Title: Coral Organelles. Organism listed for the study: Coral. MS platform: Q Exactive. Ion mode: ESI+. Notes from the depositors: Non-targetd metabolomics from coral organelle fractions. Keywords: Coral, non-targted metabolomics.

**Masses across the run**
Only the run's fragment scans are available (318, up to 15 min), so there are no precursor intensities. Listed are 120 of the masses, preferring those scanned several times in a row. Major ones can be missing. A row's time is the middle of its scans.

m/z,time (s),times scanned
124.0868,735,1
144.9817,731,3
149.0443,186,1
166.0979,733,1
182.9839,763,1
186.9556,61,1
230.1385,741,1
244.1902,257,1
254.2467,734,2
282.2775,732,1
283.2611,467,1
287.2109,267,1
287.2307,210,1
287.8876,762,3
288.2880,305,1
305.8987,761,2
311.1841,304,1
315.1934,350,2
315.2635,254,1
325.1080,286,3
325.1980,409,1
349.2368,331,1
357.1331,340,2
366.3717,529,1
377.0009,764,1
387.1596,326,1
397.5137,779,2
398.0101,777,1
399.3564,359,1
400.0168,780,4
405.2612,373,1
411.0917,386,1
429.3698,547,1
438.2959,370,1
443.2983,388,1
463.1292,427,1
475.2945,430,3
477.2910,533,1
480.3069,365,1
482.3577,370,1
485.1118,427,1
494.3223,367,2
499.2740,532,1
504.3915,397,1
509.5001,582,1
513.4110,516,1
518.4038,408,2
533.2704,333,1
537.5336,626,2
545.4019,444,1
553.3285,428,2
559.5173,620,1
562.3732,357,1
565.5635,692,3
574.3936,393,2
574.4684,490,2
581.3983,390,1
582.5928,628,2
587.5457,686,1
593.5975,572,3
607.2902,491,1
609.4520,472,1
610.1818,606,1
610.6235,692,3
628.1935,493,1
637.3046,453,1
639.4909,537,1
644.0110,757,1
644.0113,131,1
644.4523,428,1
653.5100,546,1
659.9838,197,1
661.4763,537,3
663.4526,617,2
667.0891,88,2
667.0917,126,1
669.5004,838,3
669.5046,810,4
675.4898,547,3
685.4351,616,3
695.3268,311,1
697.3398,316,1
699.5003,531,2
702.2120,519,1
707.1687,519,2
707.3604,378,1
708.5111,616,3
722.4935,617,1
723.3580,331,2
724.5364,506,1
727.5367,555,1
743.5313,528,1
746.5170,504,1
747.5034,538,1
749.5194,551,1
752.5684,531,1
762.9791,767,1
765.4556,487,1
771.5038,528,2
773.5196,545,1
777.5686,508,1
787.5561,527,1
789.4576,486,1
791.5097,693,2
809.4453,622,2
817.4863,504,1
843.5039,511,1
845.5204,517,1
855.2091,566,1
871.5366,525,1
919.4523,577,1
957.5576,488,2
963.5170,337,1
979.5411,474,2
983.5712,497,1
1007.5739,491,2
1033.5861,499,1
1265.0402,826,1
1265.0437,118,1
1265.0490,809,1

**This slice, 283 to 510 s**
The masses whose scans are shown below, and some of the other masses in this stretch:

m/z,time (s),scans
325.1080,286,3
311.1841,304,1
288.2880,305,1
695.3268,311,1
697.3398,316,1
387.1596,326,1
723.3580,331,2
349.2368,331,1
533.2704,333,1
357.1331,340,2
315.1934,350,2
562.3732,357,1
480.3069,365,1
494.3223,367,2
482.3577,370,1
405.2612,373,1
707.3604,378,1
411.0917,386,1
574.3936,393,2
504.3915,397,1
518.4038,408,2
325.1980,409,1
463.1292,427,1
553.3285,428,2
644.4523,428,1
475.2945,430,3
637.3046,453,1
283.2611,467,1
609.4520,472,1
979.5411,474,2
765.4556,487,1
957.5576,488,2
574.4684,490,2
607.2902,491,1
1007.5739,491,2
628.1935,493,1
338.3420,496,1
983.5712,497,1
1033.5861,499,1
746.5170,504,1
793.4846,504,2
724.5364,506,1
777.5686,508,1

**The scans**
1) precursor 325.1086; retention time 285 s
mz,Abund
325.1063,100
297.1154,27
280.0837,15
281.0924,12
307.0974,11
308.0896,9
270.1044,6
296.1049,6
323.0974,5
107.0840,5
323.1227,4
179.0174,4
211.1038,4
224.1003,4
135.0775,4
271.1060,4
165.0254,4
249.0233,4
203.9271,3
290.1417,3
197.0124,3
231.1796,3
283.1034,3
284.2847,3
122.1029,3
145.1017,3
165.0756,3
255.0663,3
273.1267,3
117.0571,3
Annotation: Ion formula probably C19H17O5+. This scan alone may not settle the call.

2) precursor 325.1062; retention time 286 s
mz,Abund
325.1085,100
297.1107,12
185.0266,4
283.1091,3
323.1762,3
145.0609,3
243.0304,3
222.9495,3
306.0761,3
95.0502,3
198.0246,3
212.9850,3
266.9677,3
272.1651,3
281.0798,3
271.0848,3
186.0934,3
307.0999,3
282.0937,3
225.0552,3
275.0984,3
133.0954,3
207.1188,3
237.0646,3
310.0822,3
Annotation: Ion formula probably C19H17O5+. This scan alone may not settle the call.

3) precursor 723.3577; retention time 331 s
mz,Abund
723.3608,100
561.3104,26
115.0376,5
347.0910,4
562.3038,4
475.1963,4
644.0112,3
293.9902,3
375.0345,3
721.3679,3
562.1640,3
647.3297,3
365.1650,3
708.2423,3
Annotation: Ion C35H56NaO14+, likely [M+Na]+ of C35H56O14; structure open. This scan alone may not settle the call. Estimated probability 0.84.
Fragment ions: 723.3608: precursor; 647.3297: C31H51O14+ (C4H5Na lost); 561.3104: C24H49O14+; 375.0345: C17H11O10+; 347.0910: C21H15O5+; 115.0376: C3H8NaO3+

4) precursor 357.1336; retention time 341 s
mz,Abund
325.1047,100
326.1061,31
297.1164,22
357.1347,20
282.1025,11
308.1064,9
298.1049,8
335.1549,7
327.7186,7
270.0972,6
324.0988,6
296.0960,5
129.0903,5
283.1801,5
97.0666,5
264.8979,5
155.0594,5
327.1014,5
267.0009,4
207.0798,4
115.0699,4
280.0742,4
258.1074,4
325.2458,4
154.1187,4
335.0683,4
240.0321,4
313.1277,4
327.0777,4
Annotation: Ion formula probably C20H21O6+. This scan alone may not settle the call.

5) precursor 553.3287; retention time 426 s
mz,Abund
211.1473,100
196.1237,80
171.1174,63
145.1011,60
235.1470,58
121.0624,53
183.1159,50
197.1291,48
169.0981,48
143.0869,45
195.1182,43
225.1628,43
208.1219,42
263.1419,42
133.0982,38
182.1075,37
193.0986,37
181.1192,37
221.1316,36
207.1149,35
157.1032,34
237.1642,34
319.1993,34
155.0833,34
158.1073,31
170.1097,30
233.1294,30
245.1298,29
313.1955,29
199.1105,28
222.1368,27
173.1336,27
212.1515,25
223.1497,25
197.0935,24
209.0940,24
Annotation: Low-mass fragments fit 171.1174 C13H15+, 145.1011 C11H13+. No formula scored well. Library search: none.

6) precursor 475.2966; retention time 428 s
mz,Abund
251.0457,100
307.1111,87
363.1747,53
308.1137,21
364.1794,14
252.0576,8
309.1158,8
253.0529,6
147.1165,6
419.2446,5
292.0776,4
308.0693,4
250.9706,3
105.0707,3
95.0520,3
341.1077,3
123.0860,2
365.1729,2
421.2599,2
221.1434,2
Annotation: Ion C28H44O4P+, likely [M+H]+ of C28H43O4P; structure open.

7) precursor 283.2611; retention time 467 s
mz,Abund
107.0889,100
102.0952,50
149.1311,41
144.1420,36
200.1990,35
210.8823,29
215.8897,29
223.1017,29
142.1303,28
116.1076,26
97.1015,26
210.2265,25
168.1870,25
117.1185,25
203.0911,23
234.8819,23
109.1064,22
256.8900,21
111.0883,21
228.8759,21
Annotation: No formula scored well. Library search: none.

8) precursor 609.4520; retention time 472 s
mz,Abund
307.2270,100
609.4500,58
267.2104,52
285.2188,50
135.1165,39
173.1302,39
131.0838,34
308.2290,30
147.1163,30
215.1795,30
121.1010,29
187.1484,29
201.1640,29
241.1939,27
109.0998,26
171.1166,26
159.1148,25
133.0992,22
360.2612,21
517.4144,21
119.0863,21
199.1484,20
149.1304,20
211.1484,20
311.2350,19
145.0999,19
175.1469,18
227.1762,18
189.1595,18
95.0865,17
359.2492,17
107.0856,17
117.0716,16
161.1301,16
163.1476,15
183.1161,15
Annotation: Ion formula probably C39H61O5+.

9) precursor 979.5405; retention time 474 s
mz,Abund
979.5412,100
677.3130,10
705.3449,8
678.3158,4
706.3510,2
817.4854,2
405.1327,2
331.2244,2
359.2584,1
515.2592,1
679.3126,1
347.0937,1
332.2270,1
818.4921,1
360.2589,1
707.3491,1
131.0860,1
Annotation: Mass differences fit C6H10O5 to 817.4854. Low-mass fragments fit 131.0860 C10H11+. No formula scored well. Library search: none.

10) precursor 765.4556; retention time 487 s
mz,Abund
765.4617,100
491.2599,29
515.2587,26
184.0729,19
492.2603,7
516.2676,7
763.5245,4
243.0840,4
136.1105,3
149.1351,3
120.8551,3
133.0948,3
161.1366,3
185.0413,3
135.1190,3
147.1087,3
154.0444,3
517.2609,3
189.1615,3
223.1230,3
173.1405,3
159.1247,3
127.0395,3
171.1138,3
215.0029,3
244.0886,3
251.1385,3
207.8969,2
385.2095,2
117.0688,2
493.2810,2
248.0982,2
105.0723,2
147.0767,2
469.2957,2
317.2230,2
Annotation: Low-mass fragments fit 147.0767 C5H11N2O3+, 127.0395 C6H7O3+. No formula scored well. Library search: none.

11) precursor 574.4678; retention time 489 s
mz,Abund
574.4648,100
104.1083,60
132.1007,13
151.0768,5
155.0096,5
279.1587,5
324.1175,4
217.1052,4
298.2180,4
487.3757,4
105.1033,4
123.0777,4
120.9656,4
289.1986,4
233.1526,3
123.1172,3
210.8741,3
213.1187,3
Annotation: Ion formula probably C32H64NO7+.

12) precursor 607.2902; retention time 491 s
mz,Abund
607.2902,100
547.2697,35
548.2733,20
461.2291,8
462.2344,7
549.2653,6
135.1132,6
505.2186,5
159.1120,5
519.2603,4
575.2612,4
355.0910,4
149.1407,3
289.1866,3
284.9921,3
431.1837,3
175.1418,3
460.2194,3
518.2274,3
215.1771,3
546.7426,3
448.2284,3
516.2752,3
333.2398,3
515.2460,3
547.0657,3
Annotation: Ion formula probably C36H39N4O5+. This scan alone may not settle the call.

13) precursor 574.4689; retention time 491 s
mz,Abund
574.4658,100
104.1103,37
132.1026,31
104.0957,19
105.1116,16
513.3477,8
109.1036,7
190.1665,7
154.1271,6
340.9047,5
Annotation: Ion formula probably C32H64NO7+. This scan alone may not settle the call.

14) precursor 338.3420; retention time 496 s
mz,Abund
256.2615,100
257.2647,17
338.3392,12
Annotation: The ion is C22H44NO+. This scan alone may not settle the call.

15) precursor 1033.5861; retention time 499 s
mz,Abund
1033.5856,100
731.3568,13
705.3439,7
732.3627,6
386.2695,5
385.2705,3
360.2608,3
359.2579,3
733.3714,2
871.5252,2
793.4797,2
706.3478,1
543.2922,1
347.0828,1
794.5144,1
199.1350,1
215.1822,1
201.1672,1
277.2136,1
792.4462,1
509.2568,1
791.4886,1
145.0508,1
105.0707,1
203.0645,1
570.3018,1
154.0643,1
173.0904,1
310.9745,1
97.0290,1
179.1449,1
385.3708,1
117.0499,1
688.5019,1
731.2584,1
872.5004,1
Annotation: Low-mass fragments fit 145.0508 C7H5N4+, 97.0290 C5H5O2+. No formula scored well. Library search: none.

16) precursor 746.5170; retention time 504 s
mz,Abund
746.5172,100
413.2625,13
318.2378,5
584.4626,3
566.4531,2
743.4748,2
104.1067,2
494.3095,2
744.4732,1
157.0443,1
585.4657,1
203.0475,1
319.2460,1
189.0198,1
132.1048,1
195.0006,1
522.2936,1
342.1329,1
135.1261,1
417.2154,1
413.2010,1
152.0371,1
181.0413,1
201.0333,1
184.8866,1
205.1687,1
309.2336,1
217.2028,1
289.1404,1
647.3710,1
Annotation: Tentatively the lipid HexCer 35:4;O3 (C41H73NO9, [M+Na]+). This scan alone may not settle the call. Estimated probability 0.67.
Fragment ions: 746.5172: precursor; 566.4531: C35H61NNaO3+; 494.3095: C25H45NNaO7+; 104.1067: C5H14NO+

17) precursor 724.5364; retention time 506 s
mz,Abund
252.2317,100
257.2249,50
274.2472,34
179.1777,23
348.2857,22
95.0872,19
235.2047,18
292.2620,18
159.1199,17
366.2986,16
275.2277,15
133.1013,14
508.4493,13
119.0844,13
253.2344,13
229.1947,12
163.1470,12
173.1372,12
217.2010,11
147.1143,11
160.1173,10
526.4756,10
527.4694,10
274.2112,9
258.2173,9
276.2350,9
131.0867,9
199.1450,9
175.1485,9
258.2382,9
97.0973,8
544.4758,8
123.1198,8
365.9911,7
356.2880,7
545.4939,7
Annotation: Elutes with scan 16, and the two masses fit one molecule, C41H73NO9, as [M+Na]+ there and [M+H]+ here. So this ion is probably C41H74NO9+.

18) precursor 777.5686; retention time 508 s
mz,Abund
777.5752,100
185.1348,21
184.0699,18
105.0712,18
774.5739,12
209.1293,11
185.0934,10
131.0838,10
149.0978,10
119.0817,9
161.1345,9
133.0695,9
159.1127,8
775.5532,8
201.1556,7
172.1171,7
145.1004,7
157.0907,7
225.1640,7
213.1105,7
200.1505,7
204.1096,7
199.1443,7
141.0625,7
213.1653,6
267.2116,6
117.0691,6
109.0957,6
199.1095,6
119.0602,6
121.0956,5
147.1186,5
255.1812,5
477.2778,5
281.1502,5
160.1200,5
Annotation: Low-mass fragments fit 159.1127 C7H15N2O2+, 119.0817 C4H11N2O2+, 119.0602 C7H7N2+. No formula scored well. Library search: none.

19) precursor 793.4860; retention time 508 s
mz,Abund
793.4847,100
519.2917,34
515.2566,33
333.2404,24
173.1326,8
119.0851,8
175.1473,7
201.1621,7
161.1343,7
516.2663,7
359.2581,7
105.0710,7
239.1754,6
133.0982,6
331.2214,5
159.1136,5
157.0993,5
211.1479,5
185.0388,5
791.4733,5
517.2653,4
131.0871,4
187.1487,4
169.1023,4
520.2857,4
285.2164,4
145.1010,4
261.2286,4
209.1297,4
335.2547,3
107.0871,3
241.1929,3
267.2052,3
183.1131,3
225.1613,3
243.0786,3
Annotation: Ion formula probably C42H69N2O12+.

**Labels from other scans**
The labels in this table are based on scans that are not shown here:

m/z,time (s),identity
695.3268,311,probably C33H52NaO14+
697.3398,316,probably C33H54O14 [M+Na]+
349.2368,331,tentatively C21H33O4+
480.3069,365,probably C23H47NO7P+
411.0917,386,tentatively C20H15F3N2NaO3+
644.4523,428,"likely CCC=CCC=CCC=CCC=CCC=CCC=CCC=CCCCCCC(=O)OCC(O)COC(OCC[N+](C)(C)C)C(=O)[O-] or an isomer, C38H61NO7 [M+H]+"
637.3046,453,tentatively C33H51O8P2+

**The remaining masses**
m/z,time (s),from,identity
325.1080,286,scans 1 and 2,tentatively C19H17O5+
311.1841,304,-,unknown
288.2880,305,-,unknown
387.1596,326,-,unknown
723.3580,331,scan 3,probably C35H56O14 [M+Na]+
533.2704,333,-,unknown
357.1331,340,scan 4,tentatively C20H21O6+
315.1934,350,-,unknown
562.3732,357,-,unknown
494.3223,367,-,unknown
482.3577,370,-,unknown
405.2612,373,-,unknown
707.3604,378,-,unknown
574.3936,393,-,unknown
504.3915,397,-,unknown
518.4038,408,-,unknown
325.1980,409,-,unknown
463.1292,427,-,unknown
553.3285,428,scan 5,unknown
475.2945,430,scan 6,probably C28H43O4P [M+H]+
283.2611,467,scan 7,unknown
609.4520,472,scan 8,tentatively C39H61O5+
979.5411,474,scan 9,unknown
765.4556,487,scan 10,unknown
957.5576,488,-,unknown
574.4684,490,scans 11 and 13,tentatively C32H64NO7+
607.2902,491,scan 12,tentatively C36H39N4O5+
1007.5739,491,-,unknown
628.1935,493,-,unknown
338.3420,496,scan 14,probably C22H44NO+
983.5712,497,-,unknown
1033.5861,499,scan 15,unknown
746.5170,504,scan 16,"tentatively HexCer 35:4;O3, C41H73NO9 [M+Na]+"
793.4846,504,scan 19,tentatively C42H69N2O12+
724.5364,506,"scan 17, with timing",probably [M+H]+ of the molecule that gives 746.5170 (tentatively HexCer 35:4;O3)
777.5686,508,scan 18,unknown

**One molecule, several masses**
- At 504 s, 2 masses probably come from one molecule, tentatively HexCer 35:4;O3 (C41H73NO9): 746.5170 [M+Na]+ and 724.5364 [M+H]+.